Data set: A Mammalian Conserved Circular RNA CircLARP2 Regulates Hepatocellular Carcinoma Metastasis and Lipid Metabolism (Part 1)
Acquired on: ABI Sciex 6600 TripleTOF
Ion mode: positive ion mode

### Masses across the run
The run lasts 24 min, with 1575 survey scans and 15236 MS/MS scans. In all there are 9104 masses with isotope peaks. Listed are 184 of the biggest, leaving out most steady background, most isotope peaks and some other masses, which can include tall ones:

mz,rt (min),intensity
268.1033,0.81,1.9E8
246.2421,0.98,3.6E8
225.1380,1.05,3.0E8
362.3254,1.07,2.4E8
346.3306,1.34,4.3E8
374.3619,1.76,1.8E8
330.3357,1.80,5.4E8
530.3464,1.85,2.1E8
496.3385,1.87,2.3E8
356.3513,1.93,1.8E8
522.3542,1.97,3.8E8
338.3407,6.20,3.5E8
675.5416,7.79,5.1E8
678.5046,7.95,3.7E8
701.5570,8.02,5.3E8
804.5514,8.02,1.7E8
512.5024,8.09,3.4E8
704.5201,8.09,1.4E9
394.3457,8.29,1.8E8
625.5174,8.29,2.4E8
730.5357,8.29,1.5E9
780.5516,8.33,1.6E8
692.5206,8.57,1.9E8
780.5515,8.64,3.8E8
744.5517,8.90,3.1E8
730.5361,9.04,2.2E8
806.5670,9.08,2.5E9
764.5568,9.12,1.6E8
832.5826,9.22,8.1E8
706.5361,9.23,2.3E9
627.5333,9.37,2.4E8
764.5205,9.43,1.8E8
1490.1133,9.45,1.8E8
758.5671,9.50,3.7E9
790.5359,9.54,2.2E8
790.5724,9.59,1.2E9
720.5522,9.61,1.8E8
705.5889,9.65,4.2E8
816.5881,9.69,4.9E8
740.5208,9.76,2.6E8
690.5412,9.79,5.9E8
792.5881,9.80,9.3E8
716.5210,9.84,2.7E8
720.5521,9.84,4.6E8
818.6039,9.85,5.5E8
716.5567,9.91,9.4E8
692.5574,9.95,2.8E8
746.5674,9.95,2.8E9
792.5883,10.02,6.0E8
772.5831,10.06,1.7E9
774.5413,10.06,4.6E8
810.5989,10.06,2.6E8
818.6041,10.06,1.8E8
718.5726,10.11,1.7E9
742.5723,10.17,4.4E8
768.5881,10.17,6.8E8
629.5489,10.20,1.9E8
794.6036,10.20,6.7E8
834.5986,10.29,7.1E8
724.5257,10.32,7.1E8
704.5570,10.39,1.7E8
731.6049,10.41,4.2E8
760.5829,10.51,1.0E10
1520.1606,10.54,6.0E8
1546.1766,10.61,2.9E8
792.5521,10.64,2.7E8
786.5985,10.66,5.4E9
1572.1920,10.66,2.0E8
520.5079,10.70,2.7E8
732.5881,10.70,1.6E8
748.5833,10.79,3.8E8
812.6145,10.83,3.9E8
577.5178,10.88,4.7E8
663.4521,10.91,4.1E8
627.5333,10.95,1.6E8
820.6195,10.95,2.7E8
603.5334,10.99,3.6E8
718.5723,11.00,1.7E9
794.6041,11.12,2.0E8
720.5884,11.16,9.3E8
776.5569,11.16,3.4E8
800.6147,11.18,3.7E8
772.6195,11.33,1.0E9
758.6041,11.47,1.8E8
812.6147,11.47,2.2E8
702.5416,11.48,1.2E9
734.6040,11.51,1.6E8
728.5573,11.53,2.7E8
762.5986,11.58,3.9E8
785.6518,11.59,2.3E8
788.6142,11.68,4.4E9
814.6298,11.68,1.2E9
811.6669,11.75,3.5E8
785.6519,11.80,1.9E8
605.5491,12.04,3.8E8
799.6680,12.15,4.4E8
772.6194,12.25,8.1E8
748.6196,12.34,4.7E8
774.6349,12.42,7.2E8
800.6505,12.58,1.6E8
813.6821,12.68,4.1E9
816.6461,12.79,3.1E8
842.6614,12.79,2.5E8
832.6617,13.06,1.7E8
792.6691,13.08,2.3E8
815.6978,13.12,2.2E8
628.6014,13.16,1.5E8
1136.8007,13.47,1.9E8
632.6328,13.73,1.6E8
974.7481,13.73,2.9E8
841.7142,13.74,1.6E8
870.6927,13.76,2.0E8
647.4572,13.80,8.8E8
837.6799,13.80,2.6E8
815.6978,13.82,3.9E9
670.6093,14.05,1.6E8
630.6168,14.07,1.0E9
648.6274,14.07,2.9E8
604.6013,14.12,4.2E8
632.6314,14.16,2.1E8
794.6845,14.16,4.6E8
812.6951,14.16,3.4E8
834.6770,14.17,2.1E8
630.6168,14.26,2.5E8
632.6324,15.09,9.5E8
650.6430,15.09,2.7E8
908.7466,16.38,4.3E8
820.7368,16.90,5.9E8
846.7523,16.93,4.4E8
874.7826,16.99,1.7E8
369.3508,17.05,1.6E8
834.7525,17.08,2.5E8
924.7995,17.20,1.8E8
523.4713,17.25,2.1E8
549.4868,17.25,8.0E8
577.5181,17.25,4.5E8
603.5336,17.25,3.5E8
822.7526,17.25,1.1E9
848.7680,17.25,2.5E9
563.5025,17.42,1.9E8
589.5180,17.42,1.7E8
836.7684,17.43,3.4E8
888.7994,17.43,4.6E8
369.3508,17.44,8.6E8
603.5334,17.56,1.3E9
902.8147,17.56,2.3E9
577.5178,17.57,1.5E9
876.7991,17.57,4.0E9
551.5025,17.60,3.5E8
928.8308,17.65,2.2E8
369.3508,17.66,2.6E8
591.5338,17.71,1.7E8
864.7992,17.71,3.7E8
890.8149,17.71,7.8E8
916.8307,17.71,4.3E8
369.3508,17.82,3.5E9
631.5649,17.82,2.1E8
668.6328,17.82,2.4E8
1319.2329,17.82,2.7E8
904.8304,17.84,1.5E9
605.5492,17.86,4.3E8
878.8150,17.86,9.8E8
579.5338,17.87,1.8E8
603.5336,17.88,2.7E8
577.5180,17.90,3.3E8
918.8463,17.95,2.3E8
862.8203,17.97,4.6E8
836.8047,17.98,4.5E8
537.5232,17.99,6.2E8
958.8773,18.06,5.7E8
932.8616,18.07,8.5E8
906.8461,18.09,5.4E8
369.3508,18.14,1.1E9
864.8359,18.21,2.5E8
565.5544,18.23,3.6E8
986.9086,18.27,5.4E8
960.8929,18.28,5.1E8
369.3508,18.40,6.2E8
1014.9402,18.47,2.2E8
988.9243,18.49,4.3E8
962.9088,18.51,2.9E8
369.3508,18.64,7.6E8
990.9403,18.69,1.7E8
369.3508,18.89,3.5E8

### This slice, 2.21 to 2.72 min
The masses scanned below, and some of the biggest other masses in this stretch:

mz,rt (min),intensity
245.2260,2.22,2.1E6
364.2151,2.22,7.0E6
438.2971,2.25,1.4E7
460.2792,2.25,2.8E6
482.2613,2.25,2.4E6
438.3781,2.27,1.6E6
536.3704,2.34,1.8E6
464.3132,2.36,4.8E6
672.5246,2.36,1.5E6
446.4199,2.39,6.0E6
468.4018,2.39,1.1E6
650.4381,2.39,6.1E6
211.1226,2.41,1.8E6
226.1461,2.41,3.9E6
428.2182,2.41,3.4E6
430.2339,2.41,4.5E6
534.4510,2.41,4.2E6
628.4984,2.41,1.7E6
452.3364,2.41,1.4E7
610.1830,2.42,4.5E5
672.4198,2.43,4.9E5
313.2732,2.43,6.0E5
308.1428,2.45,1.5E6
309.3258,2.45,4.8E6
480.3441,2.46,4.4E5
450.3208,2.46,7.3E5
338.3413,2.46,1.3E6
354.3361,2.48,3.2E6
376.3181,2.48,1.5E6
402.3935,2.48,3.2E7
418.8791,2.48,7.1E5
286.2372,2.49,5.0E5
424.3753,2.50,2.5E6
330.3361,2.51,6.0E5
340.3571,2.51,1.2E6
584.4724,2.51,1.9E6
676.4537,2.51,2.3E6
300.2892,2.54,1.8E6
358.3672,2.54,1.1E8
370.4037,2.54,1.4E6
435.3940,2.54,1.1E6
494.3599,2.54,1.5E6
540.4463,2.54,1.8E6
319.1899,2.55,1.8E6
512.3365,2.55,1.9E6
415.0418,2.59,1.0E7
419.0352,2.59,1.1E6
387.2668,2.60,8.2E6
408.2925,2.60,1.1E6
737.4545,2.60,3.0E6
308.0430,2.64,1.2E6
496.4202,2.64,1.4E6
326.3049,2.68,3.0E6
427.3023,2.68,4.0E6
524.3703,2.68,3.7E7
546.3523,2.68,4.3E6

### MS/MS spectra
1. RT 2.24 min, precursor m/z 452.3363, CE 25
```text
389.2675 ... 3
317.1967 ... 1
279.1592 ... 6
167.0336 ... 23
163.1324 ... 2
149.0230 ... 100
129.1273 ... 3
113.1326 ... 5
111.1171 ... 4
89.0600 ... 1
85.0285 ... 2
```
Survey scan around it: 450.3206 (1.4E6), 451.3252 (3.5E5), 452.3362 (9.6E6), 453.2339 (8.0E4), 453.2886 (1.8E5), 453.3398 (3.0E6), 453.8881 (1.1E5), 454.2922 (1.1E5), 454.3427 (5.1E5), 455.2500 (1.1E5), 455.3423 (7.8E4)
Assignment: C26H46NO5+; most likely C26H42O5 as [M+NH4]+. No structure assigned. Estimated probability 0.97. Likely class: Benzene and substituted derivatives.
Peak assignments: 111.1171: C8H15+; 113.1326: C8H17+; 149.0230: C8H5O3+; 167.0336: C8H7O4+; 279.1592: C16H23O4+

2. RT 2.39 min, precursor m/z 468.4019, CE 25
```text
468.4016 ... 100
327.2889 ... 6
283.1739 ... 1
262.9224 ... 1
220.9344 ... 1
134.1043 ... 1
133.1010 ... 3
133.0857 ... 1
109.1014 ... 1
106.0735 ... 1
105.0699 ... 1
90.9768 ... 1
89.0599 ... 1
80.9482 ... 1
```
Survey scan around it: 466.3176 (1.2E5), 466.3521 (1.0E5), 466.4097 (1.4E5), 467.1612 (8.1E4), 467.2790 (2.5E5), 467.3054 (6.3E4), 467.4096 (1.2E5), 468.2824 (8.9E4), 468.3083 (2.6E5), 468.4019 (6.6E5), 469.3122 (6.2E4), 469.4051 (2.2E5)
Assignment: Tentatively CCCCCCCCCCCCCCCCCCN(CCOCCO)CCOCCO or a related isomer (C26H55NO4, [M+Na]+). This ion alone may not settle the call. Estimated probability 0.50.
Peak assignments: 105.0699: C8H9+; 109.1014: C8H13+; 133.1010: C10H13+; 327.2889: C20H39O3+; 468.4016: C26H55NNaO4+ (precursor)

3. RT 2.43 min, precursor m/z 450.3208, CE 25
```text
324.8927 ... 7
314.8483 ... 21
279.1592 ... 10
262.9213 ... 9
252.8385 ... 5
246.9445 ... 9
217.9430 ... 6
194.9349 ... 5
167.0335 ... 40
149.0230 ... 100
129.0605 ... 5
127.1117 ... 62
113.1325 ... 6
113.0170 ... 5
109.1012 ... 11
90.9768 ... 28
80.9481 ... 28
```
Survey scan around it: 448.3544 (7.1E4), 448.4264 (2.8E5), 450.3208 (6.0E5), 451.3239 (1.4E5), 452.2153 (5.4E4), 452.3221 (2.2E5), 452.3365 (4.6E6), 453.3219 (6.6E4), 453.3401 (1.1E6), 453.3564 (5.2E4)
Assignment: C26H44NO5+; most likely C26H40O5 as [M+NH4]+. No structure assigned. A better scan would help confirm this. Estimated probability 0.71.
Peak assignments: 109.1012: C8H13+; 113.1325: C8H17+; 127.1117: C8H15O+; 149.0230: C8H5O3+; 167.0335: C8H7O4+; 279.1592: C16H23O4+

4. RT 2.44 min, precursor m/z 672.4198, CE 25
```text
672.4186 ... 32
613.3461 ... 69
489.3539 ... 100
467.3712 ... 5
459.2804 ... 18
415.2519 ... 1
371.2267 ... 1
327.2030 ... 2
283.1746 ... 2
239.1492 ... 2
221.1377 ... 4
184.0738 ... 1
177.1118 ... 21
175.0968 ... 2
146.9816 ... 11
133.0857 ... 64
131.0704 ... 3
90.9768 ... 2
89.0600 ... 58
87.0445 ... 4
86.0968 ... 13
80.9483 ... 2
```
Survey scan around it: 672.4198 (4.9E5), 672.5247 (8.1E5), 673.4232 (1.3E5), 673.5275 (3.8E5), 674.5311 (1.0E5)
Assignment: Tentatively the lipid PC 25:1;O (C33H64NO9P, [M+Na]+). Estimated probability 0.65. The spectrum may be mixed.
Peak assignments: 86.0968: C5H12N+; 146.9816: C2H5NaO4P+; 467.3712: C26H52NaO5+; 489.3539: C28H50NaO5+; 672.4186: C33H64NNaO9P+ (precursor)

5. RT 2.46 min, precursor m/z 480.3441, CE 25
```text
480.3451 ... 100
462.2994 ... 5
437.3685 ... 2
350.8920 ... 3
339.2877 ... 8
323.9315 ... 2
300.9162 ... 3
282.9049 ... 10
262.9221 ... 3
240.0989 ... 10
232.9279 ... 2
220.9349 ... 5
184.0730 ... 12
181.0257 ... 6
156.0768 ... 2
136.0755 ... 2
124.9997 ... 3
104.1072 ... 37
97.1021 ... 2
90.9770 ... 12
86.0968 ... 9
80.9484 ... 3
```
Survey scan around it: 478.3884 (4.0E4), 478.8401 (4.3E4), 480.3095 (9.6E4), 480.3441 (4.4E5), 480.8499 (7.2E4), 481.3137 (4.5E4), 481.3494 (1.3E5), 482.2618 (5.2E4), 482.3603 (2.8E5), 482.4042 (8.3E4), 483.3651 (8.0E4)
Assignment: Probably LPC O-16:1, C24H50NO6P, as [M+H]+. Estimated probability 0.83.
Peak assignments: 86.0968: C5H12N+; 97.1021: C7H13+; 104.1072: C5H14NO+; 124.9997: C2H6O4P+; 136.0755: C8H10NO+; 181.0257: C5H10O5P+; 184.0730: C5H15NO4P+; 240.0989: C8H19NO5P+; 480.3451: C24H51NO6P+ (precursor)

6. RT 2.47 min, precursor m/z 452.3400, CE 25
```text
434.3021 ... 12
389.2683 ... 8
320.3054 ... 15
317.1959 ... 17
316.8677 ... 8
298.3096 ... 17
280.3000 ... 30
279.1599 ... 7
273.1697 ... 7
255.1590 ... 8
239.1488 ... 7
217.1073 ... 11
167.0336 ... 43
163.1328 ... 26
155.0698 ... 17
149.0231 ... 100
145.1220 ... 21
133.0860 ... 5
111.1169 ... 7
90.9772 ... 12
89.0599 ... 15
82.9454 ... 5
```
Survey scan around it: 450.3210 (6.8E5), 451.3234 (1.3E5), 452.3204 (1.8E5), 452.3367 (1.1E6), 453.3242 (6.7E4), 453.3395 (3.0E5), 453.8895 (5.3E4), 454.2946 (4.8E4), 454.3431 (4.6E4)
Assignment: Low-mass fragments fit 163.1328 C8H19O3+, 149.0231 C8H5O3+, 145.1220 C8H17O2+, 133.0860 C6H13O3+, 111.1169 C8H15+, 89.0599 C4H9O2+. Possible markers: 149.0231 (phthalate). Ranked ion formulas (unconfirmed): C23H50NO5S+ 0.41. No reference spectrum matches.

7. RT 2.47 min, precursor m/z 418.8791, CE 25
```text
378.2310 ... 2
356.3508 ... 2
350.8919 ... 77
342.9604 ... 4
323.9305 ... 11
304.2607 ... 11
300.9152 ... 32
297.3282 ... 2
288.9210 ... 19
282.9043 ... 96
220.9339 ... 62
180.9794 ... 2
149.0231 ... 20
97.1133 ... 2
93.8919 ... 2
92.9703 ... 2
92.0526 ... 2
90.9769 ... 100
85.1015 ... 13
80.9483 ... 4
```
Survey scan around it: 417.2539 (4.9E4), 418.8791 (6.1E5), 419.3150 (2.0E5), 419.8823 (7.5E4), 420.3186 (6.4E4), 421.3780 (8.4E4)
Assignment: Likely inorganic or metal-containing ion. Estimated probability 0.80.

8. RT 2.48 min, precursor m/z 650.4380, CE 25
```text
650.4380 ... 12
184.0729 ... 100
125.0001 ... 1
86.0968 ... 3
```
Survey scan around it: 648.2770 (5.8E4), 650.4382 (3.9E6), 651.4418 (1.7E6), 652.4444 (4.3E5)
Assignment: Comes out with scan 4, and the two masses fit one molecule, C33H64NO9P, as [M+Na]+ there and [M+H]+ here. Tentatively the lipid PC 25:1;O (C33H64NO9P, [M+H]+). Estimated probability 0.54.
Peak assignments: 184.0729: C5H15NO4P+; 650.4380: C33H65NO9P+ (precursor)

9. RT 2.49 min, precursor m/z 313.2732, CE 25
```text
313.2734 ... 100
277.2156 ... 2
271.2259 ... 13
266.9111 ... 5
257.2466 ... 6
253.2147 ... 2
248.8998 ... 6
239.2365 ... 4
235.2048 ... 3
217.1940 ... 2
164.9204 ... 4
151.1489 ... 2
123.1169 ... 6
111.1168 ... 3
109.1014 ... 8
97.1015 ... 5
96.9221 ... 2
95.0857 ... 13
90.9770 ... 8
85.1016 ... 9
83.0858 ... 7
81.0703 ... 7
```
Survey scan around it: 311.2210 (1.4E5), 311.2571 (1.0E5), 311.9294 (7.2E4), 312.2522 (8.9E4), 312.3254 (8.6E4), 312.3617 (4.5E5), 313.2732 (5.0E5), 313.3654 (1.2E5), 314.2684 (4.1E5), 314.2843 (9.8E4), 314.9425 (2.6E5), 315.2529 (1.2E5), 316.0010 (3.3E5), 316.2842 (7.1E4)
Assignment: Probably MG 16:0, C19H38O4, as [M+H-H2O]+. Estimated probability 0.72.
Peak assignments: 81.0703: C6H9+; 83.0858: C6H11+; 85.1016: C6H13+; 95.0857: C7H11+; 97.1015: C7H13+; 109.1014: C8H13+; 111.1168: C8H15+; 123.1169: C9H15+; 151.1489: C11H19+; 239.2365: C16H31O+; 313.2734: C19H37O3+ (precursor)

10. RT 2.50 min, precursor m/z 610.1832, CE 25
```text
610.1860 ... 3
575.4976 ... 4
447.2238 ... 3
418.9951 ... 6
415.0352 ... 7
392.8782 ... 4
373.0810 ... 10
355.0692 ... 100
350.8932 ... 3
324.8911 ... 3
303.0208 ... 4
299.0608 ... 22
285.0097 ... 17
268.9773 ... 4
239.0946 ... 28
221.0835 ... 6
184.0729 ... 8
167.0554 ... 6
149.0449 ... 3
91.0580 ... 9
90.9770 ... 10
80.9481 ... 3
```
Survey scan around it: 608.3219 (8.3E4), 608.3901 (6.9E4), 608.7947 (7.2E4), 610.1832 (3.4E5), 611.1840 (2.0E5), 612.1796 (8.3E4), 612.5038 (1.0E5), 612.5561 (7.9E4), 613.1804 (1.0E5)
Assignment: Likely siloxane background ion. Estimated probability 0.95.

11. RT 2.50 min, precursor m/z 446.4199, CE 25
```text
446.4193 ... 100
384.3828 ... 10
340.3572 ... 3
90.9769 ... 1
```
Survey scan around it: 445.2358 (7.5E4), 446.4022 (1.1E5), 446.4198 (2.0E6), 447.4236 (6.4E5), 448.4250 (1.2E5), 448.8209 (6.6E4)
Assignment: Appears at about the same time as scan 2, and the two masses fit one molecule, C26H55NO4, as [M+Na]+ there and [M+H]+ here. That would make the ion C26H56NO4+.
Ranked candidates for C26H55NO4 [M+H]+: 0.43 CCCCCCCCCCCCCCCCCCN(CCOCCO)CCOCCO; 0.57 not listed
Peak assignments: 340.3572: C22H46NO+; 384.3828: C24H50NO2+; 446.4193: C26H56NO4+ (precursor)

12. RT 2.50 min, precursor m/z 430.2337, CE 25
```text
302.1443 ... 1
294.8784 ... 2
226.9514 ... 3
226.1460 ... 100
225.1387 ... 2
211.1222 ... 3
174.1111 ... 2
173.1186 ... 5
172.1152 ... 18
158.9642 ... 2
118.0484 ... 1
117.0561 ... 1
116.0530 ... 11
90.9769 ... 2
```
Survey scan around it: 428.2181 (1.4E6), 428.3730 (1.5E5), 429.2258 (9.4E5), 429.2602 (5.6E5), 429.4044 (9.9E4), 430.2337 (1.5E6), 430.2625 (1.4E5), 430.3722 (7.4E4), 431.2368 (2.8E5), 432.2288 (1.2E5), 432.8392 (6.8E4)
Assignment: Ranked ion formulas (unconfirmed): C24H36N3S2+ 0.18. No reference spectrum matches.

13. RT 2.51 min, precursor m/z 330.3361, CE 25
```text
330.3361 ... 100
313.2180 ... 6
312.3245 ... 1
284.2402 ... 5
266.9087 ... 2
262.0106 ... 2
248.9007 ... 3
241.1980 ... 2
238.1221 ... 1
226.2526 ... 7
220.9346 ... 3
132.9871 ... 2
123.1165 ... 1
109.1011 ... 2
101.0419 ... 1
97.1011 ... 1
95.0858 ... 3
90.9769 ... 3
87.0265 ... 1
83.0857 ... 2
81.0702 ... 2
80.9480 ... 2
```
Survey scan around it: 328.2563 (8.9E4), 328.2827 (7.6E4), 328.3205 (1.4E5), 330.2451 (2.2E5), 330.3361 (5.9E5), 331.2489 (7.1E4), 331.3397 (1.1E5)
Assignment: Ion formula probably C20H44NO2+.

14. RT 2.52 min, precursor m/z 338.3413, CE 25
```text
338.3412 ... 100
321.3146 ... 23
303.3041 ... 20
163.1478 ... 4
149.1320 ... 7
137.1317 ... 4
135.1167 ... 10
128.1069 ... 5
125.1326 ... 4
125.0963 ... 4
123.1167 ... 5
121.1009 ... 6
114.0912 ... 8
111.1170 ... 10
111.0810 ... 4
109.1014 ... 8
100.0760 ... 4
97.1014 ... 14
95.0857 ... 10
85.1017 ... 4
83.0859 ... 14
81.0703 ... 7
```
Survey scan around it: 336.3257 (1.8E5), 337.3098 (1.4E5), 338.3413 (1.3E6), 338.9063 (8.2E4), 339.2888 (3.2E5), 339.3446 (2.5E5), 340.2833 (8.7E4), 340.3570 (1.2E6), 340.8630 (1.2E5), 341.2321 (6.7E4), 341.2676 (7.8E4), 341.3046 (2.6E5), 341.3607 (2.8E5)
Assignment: C22H44NO+; most likely C22H43NO as [M+H]+. No structure assigned. Estimated probability 0.98. Likely class: Fatty Acyls.
Peak assignments: 81.0703: C6H9+; 83.0859: C6H11+; 85.1017: C6H13+; 95.0857: C7H11+; 97.1014: C7H13+; 100.0760: C5H10NO+; 109.1014: C8H13+; 111.0810: C7H11O+; 111.1170: C8H15+; 114.0912: C6H12NO+; 121.1009: C9H13+; 123.1167: C9H15+; 125.0963: C8H13O+; 125.1326: C9H17+; 128.1069: C7H14NO+; 135.1167: C10H15+; 137.1317: C10H17+; 149.1320: C11H17+; 163.1478: C12H19+; 303.3041: C22H39+; 321.3146: C22H41O+; 338.3412: C22H44NO+ (precursor)

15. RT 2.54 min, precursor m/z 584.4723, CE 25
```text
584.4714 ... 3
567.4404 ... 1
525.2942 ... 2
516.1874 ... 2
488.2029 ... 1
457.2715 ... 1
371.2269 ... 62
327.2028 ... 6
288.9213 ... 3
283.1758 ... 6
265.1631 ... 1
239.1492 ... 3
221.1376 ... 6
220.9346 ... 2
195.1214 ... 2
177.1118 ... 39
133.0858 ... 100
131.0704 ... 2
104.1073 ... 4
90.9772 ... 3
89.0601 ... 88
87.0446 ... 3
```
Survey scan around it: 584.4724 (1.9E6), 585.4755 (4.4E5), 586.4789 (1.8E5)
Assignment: Tentatively CCCCCCCCCCCCCCOCCOCCOCCOCCOCCOCCOCCOCCO or a related isomer (C30H62O9, [M+NH4]+). Estimated probability 0.59. Likely class: Organooxygen compounds.
Peak assignments: 89.0601: C4H9O2+; 133.0858: C6H13O3+; 177.1118: C8H17O4+; 221.1376: C10H21O5+; 283.1758: C12H27O7+; 371.2269: C16H35O9+; 584.4714: C30H66NO9+ (precursor)

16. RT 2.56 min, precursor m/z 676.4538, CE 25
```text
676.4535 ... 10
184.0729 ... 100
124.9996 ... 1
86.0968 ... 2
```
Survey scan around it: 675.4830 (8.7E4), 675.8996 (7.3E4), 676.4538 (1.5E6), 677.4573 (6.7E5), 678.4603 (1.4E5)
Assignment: Ion formula probably C35H67NO9P+.
Peak assignments: 184.0729: C5H15NO4P+; 676.4535: C35H67NO9P+ (precursor)

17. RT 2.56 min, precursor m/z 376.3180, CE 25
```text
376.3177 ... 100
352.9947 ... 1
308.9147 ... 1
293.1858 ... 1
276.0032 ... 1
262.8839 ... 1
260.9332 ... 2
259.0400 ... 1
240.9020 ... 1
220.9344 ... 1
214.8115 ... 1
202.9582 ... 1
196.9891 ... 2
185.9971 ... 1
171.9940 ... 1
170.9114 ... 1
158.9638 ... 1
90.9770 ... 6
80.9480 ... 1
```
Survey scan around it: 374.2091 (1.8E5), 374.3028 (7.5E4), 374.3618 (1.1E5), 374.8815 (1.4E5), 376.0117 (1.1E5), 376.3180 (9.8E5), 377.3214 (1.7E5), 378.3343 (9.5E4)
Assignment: The ion is C22H43NNaO2+. This ion alone may not settle the call.

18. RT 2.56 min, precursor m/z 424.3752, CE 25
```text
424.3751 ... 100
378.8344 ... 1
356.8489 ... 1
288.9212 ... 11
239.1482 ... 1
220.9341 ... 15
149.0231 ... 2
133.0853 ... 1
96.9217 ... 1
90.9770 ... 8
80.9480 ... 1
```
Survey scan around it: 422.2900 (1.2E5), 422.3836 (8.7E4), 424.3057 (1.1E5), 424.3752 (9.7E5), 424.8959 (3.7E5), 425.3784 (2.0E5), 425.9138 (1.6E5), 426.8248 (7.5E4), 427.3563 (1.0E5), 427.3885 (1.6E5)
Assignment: The ion is C24H51NNaO3+. This ion alone may not settle the call.

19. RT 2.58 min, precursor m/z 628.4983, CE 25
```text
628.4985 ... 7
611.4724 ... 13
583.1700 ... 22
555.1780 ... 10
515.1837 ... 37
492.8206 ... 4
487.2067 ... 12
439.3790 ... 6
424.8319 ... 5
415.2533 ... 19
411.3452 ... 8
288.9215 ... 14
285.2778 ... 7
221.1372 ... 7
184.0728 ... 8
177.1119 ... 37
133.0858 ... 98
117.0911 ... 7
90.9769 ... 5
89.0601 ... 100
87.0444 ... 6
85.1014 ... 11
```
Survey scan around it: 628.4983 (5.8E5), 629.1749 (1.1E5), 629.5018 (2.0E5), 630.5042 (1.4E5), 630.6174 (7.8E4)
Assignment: Tentatively CCCCCCCCCCCCCCOCCOCCOCCOCCOCCOCCOCCOCCOCCO or a related isomer (C32H66O10, [M+NH4]+). Estimated probability 0.51. Likely class: Organooxygen compounds.
Ranked candidates for C32H66O10 [M+NH4]+: 0.40 CCCCCCCCCCCCCCOCCOCCOCCOCCOCCOCCOCCOCCOCCO; 0.60 not listed
Peak assignments: 85.1014: C6H13+; 87.0444: C4H7O2+; 89.0601: C4H9O2+; 117.0911: C6H13O2+; 133.0858: C6H13O3+; 177.1119: C8H17O4+; 415.2533: C18H39O10+; 611.4724: C32H67O10+; 628.4985: C32H70NO10+ (precursor)

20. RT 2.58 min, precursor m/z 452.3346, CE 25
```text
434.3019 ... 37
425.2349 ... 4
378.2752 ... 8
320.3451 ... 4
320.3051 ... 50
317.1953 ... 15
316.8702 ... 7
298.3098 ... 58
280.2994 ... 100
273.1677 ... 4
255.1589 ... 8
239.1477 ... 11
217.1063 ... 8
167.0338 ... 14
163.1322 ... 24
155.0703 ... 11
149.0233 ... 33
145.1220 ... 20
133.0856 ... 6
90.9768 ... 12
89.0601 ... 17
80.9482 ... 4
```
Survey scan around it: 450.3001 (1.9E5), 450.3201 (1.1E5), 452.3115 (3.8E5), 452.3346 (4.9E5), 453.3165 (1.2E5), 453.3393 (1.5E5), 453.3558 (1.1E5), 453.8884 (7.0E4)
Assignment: The ion is C26H46NO5+. Estimated probability 0.94. Likely class: Benzene and substituted derivatives. A better scan would help confirm this.
Peak assignments: 145.1220: C8H17O2+; 149.0233: C8H5O3+; 155.0703: C8H11O3+; 163.1322: C8H19O3+; 167.0338: C8H7O4+; 217.1063: C10H17O5+; 255.1589: C14H23O4+; 280.2994: C19H38N+; 298.3098: C19H40NO+; 434.3019: C26H42O5+•

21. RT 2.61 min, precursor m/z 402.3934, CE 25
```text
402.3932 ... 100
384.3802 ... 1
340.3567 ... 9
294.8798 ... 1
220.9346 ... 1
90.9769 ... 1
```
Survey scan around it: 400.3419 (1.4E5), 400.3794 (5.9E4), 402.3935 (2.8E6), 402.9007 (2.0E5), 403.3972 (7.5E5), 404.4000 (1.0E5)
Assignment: C24H52NO3+; most likely C24H51NO3 as [M+H]+. No structure assigned. Estimated probability 0.80.
Ranked candidates for C24H51NO3 [M+H]+: 0.12 2-[2-(2-hydroxyethoxy)ethyl-octadecylamino]ethanol, CCCCCCCCCCCCCCCCCCN(CCO)CCOCCO; 0.88 not listed
Peak assignments: 340.3567: C22H46NO+; 402.3932: C24H52NO3+ (precursor)

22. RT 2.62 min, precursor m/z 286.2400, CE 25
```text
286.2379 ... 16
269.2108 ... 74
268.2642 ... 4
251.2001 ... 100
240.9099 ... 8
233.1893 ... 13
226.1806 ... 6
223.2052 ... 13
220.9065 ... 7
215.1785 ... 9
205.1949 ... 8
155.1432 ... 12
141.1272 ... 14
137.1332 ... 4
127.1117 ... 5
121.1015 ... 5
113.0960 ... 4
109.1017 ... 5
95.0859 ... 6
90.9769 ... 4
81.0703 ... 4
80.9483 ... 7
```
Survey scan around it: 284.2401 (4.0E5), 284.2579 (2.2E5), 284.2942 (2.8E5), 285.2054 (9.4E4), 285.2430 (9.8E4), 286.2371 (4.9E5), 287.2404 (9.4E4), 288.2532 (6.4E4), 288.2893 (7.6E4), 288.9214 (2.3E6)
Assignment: Ion formula probably C16H32NO3+. Estimated probability 0.79.
Peak assignments: 81.0703: C6H9+; 95.0859: C7H11+; 109.1017: C8H13+; 121.1015: C9H13+; 127.1117: C8H15O+; 141.1272: C9H17O+; 155.1432: C10H19O+; 205.1949: C15H25+; 223.2052: C15H27O+; 226.1806: C13H24NO2+; 233.1893: C16H25O+; 251.2001: C16H27O2+; 269.2108: C16H29O3+; 286.2379: C16H32NO3+ (precursor)

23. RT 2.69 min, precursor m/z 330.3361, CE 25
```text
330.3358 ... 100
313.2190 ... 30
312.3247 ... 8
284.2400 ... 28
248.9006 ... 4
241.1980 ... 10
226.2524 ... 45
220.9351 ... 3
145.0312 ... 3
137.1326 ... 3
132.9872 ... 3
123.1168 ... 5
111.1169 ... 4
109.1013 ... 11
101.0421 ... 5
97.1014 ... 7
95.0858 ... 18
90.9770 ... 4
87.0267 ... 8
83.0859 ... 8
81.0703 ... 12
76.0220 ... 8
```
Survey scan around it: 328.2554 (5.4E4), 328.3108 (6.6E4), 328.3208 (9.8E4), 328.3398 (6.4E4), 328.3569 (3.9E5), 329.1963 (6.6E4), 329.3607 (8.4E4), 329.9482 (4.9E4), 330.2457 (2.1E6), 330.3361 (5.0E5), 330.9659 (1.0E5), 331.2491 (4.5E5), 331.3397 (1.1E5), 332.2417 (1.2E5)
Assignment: Ion formula probably C20H44NO2+. Estimated probability 0.50. The spectrum may be mixed.
Peak assignments: 81.0703: C6H9+; 83.0859: C6H11+; 95.0858: C7H11+; 97.1014: C7H13+; 109.1013: C8H13+; 111.1169: C8H15+; 123.1168: C9H15+; 137.1326: C10H17+; 226.2524: C15H32N+; 330.3358: C20H44NO2+ (precursor)

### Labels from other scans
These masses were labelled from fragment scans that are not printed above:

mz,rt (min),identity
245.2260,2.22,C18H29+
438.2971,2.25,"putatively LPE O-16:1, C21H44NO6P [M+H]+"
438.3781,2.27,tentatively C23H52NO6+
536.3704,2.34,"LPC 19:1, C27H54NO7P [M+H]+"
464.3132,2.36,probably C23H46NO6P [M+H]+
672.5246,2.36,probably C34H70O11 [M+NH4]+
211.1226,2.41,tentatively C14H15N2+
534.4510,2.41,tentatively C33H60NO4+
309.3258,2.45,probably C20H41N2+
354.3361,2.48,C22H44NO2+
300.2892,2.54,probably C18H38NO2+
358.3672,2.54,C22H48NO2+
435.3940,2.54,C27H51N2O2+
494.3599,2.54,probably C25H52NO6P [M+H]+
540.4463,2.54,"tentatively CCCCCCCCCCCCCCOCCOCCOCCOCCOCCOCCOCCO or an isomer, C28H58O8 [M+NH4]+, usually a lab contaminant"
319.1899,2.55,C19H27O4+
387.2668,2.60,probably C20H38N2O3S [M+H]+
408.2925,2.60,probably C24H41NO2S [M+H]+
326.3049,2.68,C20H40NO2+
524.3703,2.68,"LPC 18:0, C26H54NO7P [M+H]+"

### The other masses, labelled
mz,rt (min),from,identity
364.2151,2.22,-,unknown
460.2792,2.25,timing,probably [M+Na]+ of the molecule that gives 438.2971 (putatively LPE O-16:1)
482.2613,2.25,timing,probably [M+2Na-H]+ of the molecule that gives 438.2971 (putatively LPE O-16:1)
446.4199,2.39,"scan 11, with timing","probably [M+H]+ of the molecule that gives 468.4018 (tentatively CCCCCCCCCCCCCCCCCCN(CCOCCO)CCOCCO or an isomer), usually a lab contaminant"
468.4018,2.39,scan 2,"tentatively CCCCCCCCCCCCCCCCCCN(CCOCCO)CCOCCO or an isomer, C26H55NO4 [M+Na]+, usually a lab contaminant"
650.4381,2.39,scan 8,"tentatively PC 25:1;O, C33H64NO9P [M+H]+"
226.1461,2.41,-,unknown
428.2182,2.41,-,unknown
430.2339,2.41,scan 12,unknown
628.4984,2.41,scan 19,"tentatively CCCCCCCCCCCCCCOCCOCCOCCOCCOCCOCCOCCOCCOCCO or an isomer, C32H66O10 [M+NH4]+, usually a lab contaminant"
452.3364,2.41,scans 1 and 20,probably C26H42O5 [M+NH4]+
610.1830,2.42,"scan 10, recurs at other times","probably a siloxane background ion (perhaps background, or a peak's tail)"
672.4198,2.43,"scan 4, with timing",probably [M+Na]+ of the molecule that gives 650.4381 (tentatively PC 25:1;O)
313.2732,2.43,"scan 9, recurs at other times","likely MG 16:0, C19H38O4 [M+H-H2O]+ (perhaps background, or a peak's tail)"
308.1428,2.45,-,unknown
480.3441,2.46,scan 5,"likely LPC O-16:1, C24H50NO6P [M+H]+"
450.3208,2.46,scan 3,probably C26H40O5 [M+NH4]+
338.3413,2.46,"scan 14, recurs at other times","probably C22H43NO [M+H]+ (perhaps background, or a peak's tail)"
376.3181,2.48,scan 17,probably C22H43NNaO2+
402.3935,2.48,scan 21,probably C24H51NO3 [M+H]+
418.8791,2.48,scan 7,probably an inorganic or metal-containing ion
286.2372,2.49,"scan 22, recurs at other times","tentatively C16H32NO3+ (perhaps background, or a peak's tail)"
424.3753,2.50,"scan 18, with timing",probably [M+Na]+ of the molecule that gives 402.3935 (C24H51NO3)
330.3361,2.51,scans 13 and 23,tentatively C20H44NO2+
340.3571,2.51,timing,probably an in-source fragment of the molecule that gives 402.3935 (C24H51NO3)
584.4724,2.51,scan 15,"tentatively CCCCCCCCCCCCCCOCCOCCOCCOCCOCCOCCOCCOCCO or an isomer, C30H62O9 [M+NH4]+, usually a lab contaminant"
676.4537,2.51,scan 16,tentatively C35H67NO9P+
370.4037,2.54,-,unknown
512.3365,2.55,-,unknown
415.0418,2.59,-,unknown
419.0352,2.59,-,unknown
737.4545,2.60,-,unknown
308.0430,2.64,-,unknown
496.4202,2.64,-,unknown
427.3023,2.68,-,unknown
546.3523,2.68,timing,probably [M+Na]+ of the molecule that gives 524.3703 (LPC 18:0)

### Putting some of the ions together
- At 2.25 min, 3 masses probably come from one molecule, putatively LPE O-16:1 (C21H44NO6P): 438.2971 [M+H]+, 460.2792 [M+Na]+ and 482.2613 [M+2Na-H]+.
- At 2.39 min, 2 masses probably come from one molecule, tentatively PC 25:1;O (C33H64NO9P): 650.4381 [M+H]+ and 672.4198 [M+Na]+.
- At 2.39 min, 2 masses probably come from one molecule, tentatively CCCCCCCCCCCCCCCCCCN(CCOCCO)CCOCCO or an isomer (C26H55NO4), usually a lab contaminant: 468.4018 [M+Na]+ and 446.4199 [M+H]+.
- At 2.48 min, 3 masses probably come from one molecule, C24H51NO3: 402.3935 [M+H]+, 424.3753 [M+Na]+ and 340.3571 fragment.
- At 2.68 min, 2 masses probably come from one molecule, LPC 18:0 (C26H54NO7P): 524.3703 [M+H]+ and 546.3523 [M+Na]+.